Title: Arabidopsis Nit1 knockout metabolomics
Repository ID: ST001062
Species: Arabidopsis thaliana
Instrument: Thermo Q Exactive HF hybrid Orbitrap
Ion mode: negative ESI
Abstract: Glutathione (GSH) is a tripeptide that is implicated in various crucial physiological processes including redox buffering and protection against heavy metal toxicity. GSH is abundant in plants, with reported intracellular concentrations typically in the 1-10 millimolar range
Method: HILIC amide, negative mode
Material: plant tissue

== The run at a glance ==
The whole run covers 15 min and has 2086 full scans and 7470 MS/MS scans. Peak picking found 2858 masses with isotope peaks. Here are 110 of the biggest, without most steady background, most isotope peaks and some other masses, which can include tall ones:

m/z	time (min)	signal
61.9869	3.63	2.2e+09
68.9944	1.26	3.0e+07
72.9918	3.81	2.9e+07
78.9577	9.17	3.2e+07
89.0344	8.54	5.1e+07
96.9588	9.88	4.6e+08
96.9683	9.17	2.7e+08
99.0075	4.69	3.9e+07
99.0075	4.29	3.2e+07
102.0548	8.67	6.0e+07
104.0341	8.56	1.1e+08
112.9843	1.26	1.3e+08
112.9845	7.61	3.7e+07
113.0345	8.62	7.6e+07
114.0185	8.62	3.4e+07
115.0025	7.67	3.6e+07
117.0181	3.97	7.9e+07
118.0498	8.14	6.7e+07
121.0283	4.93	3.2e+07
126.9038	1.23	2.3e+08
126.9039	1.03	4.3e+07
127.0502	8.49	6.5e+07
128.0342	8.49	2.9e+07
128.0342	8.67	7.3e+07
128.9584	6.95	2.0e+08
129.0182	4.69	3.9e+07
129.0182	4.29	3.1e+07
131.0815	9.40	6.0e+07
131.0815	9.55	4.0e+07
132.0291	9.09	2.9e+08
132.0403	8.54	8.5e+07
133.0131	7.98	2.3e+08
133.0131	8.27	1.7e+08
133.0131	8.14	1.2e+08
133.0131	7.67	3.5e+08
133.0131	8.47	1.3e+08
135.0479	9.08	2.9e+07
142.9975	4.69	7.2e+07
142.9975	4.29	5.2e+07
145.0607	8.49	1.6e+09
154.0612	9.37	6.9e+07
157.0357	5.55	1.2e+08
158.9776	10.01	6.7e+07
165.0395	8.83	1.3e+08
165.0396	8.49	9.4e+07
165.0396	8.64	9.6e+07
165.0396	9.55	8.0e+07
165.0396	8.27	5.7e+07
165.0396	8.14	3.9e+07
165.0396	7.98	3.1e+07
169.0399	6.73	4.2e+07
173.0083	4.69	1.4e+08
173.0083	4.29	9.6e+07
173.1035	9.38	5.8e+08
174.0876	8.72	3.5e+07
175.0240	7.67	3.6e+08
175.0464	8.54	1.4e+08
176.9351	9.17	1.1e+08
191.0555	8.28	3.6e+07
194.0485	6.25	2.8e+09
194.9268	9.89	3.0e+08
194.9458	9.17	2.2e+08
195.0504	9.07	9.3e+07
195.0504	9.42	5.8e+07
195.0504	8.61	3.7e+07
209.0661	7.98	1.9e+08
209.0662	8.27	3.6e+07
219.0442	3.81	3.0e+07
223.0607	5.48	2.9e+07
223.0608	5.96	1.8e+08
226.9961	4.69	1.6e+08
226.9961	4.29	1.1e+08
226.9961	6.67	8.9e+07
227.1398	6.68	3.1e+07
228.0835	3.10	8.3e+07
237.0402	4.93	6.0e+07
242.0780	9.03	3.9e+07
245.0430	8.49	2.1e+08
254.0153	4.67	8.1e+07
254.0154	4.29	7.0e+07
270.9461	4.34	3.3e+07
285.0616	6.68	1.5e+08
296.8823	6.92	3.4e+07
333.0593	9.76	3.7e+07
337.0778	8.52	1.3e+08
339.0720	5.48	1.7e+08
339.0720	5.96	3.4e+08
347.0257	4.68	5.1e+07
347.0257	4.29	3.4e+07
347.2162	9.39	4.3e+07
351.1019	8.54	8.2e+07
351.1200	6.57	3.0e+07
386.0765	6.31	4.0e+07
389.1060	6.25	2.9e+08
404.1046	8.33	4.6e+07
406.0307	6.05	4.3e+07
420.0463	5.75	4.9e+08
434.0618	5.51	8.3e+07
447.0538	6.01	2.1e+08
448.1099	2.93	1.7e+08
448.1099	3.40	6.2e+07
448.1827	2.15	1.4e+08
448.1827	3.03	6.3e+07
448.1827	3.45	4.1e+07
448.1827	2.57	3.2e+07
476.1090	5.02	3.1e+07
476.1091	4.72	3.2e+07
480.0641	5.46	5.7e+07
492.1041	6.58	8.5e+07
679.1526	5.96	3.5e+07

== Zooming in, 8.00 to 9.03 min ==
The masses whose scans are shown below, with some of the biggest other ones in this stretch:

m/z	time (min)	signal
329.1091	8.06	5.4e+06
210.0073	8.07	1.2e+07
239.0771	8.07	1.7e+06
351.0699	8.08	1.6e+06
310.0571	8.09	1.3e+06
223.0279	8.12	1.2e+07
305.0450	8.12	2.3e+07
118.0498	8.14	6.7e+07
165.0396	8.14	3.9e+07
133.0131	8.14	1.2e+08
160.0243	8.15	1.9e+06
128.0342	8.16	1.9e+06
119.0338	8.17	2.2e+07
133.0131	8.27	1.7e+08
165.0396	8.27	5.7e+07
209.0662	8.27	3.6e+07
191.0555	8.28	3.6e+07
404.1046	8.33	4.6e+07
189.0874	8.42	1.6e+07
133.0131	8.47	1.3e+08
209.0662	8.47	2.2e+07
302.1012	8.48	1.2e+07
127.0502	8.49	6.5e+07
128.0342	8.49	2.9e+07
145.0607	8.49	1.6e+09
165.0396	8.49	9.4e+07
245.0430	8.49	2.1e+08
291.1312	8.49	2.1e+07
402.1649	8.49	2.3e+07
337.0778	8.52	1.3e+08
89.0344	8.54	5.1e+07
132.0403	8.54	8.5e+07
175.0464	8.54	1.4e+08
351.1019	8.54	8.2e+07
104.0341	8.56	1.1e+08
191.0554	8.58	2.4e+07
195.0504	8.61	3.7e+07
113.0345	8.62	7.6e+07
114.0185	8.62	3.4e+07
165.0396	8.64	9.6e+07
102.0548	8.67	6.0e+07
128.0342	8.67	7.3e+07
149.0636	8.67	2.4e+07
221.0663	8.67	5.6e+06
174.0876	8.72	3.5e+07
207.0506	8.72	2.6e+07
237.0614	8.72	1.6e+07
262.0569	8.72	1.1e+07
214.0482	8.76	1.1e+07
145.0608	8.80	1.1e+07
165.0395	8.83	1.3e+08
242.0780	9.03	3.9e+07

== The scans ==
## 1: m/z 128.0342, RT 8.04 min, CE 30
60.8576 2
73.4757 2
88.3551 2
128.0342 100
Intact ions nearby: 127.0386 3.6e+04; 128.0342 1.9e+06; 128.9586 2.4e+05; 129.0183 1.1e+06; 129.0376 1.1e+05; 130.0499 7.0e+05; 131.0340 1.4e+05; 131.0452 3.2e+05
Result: Composition C5H6NO3-; not identified further. This scan alone may not settle the call.

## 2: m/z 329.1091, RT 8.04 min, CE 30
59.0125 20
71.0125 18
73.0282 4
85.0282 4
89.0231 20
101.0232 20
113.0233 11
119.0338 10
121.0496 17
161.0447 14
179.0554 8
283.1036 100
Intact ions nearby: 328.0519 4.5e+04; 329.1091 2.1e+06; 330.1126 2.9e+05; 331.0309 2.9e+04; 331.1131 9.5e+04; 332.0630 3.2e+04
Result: Composition C11H21O11-; not identified further. Estimated probability 1.00.
Assigned peaks: 59.0125 C2H3O2-; 71.0125 C3H3O2-; 85.0282 C4H5O2-; 89.0231 C3H5O3-; 101.0232 C4H5O3-; 113.0233 C5H5O3-; 119.0338 C4H7O4-; 121.0496 C4H9O4-; 161.0447 C6H9O5-; 179.0554 C6H11O6-

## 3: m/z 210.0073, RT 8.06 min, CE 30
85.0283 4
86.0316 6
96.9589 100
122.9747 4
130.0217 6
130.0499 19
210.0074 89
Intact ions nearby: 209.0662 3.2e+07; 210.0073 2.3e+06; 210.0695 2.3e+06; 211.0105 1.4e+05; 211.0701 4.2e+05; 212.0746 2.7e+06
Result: Likely formula C5H9NO6S ([M-H]-, ion C5H8NO6S-). Estimated probability 0.72. The spectrum may be mixed.
Assigned peaks: 85.0283 C4H5O2-; 96.9589 HO4S-; 122.9747 C2H3O4S- loss of C3H5NO2; 130.0499 C5H8NO3- loss of SO3; 210.0074 precursor

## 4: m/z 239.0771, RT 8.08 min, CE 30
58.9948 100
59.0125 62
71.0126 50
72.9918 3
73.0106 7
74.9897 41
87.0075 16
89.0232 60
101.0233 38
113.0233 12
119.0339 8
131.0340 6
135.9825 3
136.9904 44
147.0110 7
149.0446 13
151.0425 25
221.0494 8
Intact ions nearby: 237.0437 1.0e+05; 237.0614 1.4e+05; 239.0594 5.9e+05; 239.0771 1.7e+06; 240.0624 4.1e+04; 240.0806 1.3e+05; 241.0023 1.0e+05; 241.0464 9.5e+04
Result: Likely formula C8H16O8 ([M-H]-, ion C8H15O8-). Estimated probability 0.72.
Assigned peaks: 59.0125 C2H3O2-; 71.0126 C3H3O2-; 87.0075 C3H3O3-; 89.0232 C3H5O3-; 101.0233 C4H5O3-; 113.0233 C5H5O3-; 119.0339 C4H7O4-; 131.0340 C5H7O4-; 149.0446 C5H9O5- loss of C3H6O3
Chance of each structure for C8H16O8 [M-H]-: 0.06 glycero-galacto-Octulose, OCC(O)C1OC(O)(CO)C(O)C(O)C1O; 0.05 OCC(O)C(O)C1OC(O)(CO)C(O)C1O; 0.89 none of these

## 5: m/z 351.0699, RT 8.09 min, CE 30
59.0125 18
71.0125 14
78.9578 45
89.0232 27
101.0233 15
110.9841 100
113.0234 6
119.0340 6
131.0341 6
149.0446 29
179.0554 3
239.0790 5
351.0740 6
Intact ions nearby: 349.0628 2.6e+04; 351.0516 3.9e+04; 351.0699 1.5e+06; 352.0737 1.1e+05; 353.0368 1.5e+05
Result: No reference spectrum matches. Tentative formulas, best first: C9H20O12P- 0.72; C10H16N4O8P- 0.28. If right, neutral C9H21O12P, [M-H]-. Under C9H20O12P-: fragments: 149.0446 C5H9O5-, 131.0341 C5H7O4-, 119.0340 C4H7O4-, 113.0234 C5H5O3-, 110.9841 CH4O4P-, 101.0233 C4H5O3-, 89.0232 C3H5O3-, 78.9578 O3P-, 71.0125 C3H3O2-, 59.0125 C2H3O2-.

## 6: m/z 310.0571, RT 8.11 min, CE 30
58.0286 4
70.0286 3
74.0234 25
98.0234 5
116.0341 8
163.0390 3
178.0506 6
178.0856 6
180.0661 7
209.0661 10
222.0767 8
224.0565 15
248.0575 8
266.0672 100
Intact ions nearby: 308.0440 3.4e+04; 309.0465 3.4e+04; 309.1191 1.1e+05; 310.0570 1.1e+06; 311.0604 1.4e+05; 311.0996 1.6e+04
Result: Likely formula C13H13NO8 ([M-H]-, ion C13H12NO8-).

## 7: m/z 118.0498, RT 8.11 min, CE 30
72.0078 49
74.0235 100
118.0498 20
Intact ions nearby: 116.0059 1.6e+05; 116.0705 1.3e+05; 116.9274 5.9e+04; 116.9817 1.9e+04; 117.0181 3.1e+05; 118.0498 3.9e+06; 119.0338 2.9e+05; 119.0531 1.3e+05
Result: threonine, CC(O)C(N)C(=O)O; C4H9NO3, [M-H]-. No standard was run. Estimated probability 0.93. Class: Carboxylic acids and derivatives.
Assigned peaks: 72.0078 C2H2NO2- loss of C2H6O; 74.0235 C2H4NO2- glycinate; 118.0498 precursor
Chance of each structure for C4H9NO3 [M-H]-: 0.93 threonine, CC(O)C(N)C(=O)O; 0.07 none of these

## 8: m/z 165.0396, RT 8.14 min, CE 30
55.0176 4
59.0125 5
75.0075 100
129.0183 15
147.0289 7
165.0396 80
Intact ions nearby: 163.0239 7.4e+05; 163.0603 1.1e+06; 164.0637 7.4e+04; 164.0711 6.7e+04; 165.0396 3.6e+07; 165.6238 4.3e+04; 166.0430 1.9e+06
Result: Likely Xylonic acid, O=C(O)C(O)C(O)C(O)CO (C5H10O6, [M-H]-). Estimated probability 0.78. Class: Organooxygen compounds.
Assigned peaks: 55.0176 C3H3O-; 59.0125 C2H3O2- acetate or sugar cross-ring ion; 75.0075 C2H3O3- loss of C3H6O3; 129.0183 C5H5O4- loss of 2 H2O; 147.0289 C5H7O5- loss of H2O; 165.0396 precursor
Chance of each structure for C5H10O6 [M-H]-: 0.78 Xylonic acid, O=C(O)C(O)C(O)C(O)CO; 0.22 none of these

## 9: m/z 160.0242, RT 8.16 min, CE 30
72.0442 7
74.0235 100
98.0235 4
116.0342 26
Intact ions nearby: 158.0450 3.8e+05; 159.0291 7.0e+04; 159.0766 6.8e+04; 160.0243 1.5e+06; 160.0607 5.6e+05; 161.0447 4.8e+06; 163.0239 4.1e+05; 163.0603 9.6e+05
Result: Likely formula C5H7NO5 ([M-H]-, ion C5H6NO5-). Estimated probability 0.85. Class: Carboxylic acids and derivatives.
Assigned peaks: 72.0442 C3H6NO- loss of C2O4; 74.0235 C2H4NO2- loss of C3H2O3; 116.0342 C4H6NO3- loss of CO2
Chance of each structure for C5H7NO5 [M-H]-: 0.15 2-acetamidopropanedioic acid, CC(=O)NC(C(=O)O)C(=O)O; 0.07 3-(carboxymethylamino)-3-oxopropanoic acid, O=C(O)CNC(=O)CC(=O)O; 0.78 none of these

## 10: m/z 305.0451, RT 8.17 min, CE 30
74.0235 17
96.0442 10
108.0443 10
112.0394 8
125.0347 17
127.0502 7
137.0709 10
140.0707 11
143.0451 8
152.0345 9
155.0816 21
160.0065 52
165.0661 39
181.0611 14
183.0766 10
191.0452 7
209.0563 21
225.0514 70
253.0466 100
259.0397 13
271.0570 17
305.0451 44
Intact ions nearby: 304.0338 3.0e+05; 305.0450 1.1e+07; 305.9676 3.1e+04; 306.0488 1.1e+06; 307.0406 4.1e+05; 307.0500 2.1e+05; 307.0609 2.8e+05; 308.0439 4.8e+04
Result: Best ion formula, uncertain: C10H13N2O7S-. Estimated probability 0.81.
Assigned peaks: 74.0235 C2H4NO2-; 96.0442 C5H6NO-; 108.0443 C6H6NO-; 112.0394 C5H6NO2-; 125.0347 C5H5N2O2-; 127.0502 C5H7N2O2-; 137.0709 C7H9N2O-; 140.0707 C7H10NO2-; 143.0451 C5H7N2O3-; 152.0345 C7H6NO3-; 155.0816 C7H11N2O2-; 160.0065 C5H6NO3S-; 165.0661 C8H9N2O2-; 181.0611 C8H9N2O3-; 183.0766 C8H11N2O3-; 191.0452 C9H7N2O3-; 209.0563 C9H9N2O4- loss of CH4O3S; 305.0451 precursor

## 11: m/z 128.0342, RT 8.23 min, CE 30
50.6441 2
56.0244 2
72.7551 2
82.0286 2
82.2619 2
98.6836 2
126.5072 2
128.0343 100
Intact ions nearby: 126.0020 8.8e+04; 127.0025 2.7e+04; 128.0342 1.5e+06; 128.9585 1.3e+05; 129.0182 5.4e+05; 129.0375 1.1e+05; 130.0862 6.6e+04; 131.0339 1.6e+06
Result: Composition C5H6NO3-; not identified further. This scan alone may not settle the call.

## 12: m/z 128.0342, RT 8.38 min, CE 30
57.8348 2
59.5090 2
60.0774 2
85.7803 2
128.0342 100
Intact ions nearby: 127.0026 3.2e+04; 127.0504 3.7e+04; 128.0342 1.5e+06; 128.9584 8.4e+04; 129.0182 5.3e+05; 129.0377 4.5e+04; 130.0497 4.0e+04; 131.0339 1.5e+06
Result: Best ion formula, uncertain: C5H6NO3-. This scan alone may not settle the call.

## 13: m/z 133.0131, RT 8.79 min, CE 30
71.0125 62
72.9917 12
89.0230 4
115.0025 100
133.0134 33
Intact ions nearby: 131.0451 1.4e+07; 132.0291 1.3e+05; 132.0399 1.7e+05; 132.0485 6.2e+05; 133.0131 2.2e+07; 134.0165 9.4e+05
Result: Composition C4H5O5-; not identified further. Estimated probability 0.92.
Assigned peaks: 71.0125 C3H3O2- loss of CH2O3; 72.9917 C2HO3- loss of C2H4O2; 89.0230 C3H5O3- loss of CO2; 115.0025 C4H3O4- loss of H2O; 133.0134 precursor

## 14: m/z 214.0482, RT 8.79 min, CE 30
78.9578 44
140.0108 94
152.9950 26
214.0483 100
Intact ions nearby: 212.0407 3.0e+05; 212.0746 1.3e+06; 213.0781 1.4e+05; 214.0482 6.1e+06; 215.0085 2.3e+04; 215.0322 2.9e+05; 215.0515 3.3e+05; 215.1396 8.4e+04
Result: Composition C5H13NO6P-; not identified further. Estimated probability 1.00. Class: Glycerophospholipids.
Assigned peaks: 78.9578 O3P-; 140.0108 C2H7NO4P- loss of C3H6O2; 152.9950 C3H6O5P- loss of C2H7NO; 214.0483 precursor

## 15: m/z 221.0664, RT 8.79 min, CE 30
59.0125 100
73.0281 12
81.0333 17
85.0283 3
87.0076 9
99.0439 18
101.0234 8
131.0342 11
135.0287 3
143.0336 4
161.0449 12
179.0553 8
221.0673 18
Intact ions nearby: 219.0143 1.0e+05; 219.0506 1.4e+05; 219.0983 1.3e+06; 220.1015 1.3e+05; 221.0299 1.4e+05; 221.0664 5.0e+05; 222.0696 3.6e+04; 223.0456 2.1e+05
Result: Composition C8H13O7-; not identified further. Estimated probability 1.00.
Assigned peaks: 59.0125 C2H3O2-; 73.0281 C3H5O2-; 81.0333 C5H5O-; 87.0076 C3H3O3-; 99.0439 C5H7O2-; 101.0234 C4H5O3-; 131.0342 C5H7O4- loss of C3H6O3; 143.0336 C6H7O4- loss of C2H6O3; 161.0449 C6H9O5- loss of C2H4O2; 179.0553 C6H11O6- loss of C2H2O

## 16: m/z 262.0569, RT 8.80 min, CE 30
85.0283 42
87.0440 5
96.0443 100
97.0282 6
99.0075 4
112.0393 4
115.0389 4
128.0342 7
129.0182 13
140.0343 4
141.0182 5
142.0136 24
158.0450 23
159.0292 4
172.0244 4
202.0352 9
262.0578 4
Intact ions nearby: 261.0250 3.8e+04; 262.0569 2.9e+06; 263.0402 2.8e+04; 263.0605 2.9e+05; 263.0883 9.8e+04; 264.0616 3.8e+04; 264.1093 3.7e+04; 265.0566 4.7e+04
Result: Likely formula C9H13NO8 ([M-H]-, ion C9H12NO8-). Estimated probability 0.97.
Assigned peaks: 85.0283 C4H5O2-; 87.0440 C4H7O2-; 96.0443 C5H6NO-; 97.0282 C5H5O2-; 112.0393 C5H6NO2-; 128.0342 C5H6NO3-; 129.0182 C5H5O4-; 141.0182 C6H5O4-; 142.0136 C5H4NO4-; 158.0450 C6H8NO4-; 159.0292 C6H7O5-; 202.0352 C7H8NO6- loss of C2H4O2
Chance of each structure for C9H13NO8 [M-H]-: 0.27 Ascorbalamic acid, O=C(O)C1CC(O)(C2(O)OCC(O)C2O)C(=O)N1; 0.05 O=C1NC(=O)C(C2OC(CO)C(O)C(O)C2O)O1; 0.68 none of these

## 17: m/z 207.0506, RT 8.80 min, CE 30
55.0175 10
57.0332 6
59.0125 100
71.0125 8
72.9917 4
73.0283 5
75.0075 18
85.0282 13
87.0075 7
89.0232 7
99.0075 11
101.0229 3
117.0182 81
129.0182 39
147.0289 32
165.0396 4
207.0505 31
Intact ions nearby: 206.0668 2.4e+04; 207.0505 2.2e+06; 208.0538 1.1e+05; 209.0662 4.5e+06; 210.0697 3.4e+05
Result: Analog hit: Gluconic acid | O=C(O)C(O)C(O)C(O)C(O)CO | [M-H-H2O]- | delta +30.0106 | +CH2O. That gives C7H11O7-. The formula is firmer than the structure.
Assigned peaks: 57.0332 C3H5O-; 59.0125 C2H3O2-; 71.0125 C3H3O2-; 72.9917 C2HO3-; 73.0283 C3H5O2-; 75.0075 C2H3O3-; 85.0282 C4H5O2-; 87.0075 C3H3O3-; 89.0232 C3H5O3-; 99.0075 C4H3O3-; 101.0229 C4H5O3-; 117.0182 C4H5O4- loss of C3H6O3; 129.0182 C5H5O4- loss of C2H6O3; 147.0289 C5H7O5- loss of C2H4O2; 207.0505 precursor

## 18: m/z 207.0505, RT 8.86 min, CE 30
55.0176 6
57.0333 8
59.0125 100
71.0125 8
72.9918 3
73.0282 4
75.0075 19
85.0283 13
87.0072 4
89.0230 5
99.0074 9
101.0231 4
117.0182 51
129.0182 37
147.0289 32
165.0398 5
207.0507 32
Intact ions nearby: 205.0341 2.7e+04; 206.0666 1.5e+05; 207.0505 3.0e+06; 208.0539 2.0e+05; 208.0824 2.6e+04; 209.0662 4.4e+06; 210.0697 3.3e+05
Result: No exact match. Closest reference: Ribono-1,4-lactone, O=C1OC(CO)C(O)C1O ([M+HCOO]- 193.0354), shifted by +14.0157 (+CH2). So [M+HCOO]- of C6H10O5. The formula is firmer than the structure.
Assigned peaks: 57.0333 C3H5O-; 59.0125 C2H3O2-; 71.0125 C3H3O2-; 73.0282 C3H5O2-; 75.0075 C2H3O3-; 85.0283 C4H5O2-; 89.0230 C3H5O3-; 99.0074 C4H3O3-; 101.0231 C4H5O3-; 129.0182 C5H5O4- loss of C2H6O3; 147.0289 C5H7O5- loss of C2H4O2; 207.0507 precursor

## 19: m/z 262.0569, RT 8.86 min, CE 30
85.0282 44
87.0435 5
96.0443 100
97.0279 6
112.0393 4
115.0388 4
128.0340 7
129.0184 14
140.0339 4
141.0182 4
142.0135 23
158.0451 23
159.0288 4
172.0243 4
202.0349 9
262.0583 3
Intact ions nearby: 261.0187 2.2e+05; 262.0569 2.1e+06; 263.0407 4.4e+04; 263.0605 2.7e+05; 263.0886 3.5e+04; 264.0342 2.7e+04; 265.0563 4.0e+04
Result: Likely formula C9H13NO8 ([M-H]-, ion C9H12NO8-). Estimated probability 0.97.
Assigned peaks: 85.0282 C4H5O2-; 87.0435 C4H7O2-; 96.0443 C5H6NO-; 97.0279 C5H5O2-; 115.0388 C5H7O3-; 128.0340 C5H6NO3-; 129.0184 C5H5O4-; 140.0339 C6H6NO3-; 141.0182 C6H5O4-; 142.0135 C5H4NO4-; 158.0451 C6H8NO4-; 159.0288 C6H7O5-; 202.0349 C7H8NO6- loss of C2H4O2
Chance of each structure for C9H13NO8 [M-H]-: 0.27 Ascorbalamic acid, O=C(O)C1CC(O)(C2(O)OCC(O)C2O)C(=O)N1; 0.05 O=C1NC(=O)C(C2OC(CO)C(O)C(O)C2O)O1; 0.68 none of these

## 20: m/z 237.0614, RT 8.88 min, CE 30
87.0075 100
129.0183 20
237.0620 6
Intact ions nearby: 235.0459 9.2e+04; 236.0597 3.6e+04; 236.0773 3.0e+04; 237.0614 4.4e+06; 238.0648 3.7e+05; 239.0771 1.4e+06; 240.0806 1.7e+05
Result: Composition C8H13O8-; not identified further. May be an in-source fragment. Estimated probability 1.00.
Assigned peaks: 87.0075 C3H3O3-; 129.0183 C5H5O4-; 237.0620 precursor

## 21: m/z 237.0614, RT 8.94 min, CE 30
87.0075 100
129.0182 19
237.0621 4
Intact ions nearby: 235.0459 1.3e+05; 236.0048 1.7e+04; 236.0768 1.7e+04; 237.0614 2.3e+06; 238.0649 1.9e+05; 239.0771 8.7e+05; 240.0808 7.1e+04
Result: Composition C8H13O8-; not identified further. May be an in-source fragment. Estimated probability 1.00.
Assigned peaks: 87.0075 C3H3O3-; 129.0182 C5H5O4-; 237.0621 precursor

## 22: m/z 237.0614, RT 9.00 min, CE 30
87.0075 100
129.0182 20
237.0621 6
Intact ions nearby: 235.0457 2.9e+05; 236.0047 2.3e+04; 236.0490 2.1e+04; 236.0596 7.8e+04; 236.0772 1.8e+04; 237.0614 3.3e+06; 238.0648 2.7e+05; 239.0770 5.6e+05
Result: Composition C8H13O8-; not identified further. May be an in-source fragment. Estimated probability 1.00.
Assigned peaks: 87.0075 C3H3O3-; 129.0182 C5H5O4-; 237.0621 precursor

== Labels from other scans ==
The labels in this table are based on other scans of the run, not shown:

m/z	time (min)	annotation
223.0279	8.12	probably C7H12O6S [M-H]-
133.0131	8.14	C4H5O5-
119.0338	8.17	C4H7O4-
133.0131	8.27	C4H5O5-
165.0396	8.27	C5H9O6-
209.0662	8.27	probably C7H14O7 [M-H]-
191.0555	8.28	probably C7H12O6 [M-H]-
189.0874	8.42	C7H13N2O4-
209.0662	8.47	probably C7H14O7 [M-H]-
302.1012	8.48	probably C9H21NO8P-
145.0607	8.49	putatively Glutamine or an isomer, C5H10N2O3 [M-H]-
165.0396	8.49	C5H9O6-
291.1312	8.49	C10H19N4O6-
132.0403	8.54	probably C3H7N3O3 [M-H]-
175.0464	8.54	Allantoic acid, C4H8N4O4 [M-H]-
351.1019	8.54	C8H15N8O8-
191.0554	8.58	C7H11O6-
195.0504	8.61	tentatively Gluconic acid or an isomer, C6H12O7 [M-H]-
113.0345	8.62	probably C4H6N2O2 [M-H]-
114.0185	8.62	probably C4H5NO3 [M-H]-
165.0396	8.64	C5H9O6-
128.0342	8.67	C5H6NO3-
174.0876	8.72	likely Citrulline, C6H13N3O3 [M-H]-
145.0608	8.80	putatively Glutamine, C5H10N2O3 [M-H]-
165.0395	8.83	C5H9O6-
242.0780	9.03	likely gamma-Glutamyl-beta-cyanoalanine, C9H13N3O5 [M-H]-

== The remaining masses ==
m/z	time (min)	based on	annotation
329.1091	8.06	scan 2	C11H21O11-
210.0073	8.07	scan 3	probably C5H9NO6S [M-H]- (the spectrum may be mixed)
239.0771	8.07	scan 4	probably C8H16O8 [M-H]-
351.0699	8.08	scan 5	unknown
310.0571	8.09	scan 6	probably C13H13NO8 [M-H]-
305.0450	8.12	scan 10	tentatively C10H13N2O7S-
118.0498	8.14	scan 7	threonine, C4H9NO3 [M-H]-
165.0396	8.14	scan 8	likely Xylonic acid, C5H10O6 [M-H]-
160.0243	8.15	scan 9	probably C5H7NO5 [M-H]-
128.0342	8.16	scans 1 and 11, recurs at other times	probably C5H6NO3- (perhaps background, or a peak's tail)
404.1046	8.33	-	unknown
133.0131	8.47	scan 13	C4H5O5-
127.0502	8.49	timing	probably [M-H-H2O]- of the molecule that gives 145.0607 (putatively Glutamine or an isomer)
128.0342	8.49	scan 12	tentatively C5H6NO3-
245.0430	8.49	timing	probably [M+Cl]- of the molecule that gives 209.0662 (C7H14O7)
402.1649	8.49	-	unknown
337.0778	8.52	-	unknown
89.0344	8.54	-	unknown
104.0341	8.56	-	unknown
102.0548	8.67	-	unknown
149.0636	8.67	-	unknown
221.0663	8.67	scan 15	C8H13O7-
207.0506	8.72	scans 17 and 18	probably C6H10O5 [M+HCOO]-
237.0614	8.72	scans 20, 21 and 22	C8H13O8-
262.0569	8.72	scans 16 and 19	probably C9H13NO8 [M-H]-
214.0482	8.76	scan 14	C5H13NO6P-

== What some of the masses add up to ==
- At 8.47 min, 2 masses probably come from one molecule, C7H14O7: 209.0662 [M-H]- and 245.0430 [M+Cl]-.
- At 8.49 min, 2 masses probably come from one molecule, putatively Glutamine or an isomer (C5H10N2O3): 145.0607 [M-H]- and 127.0502 [M-H-H2O]-.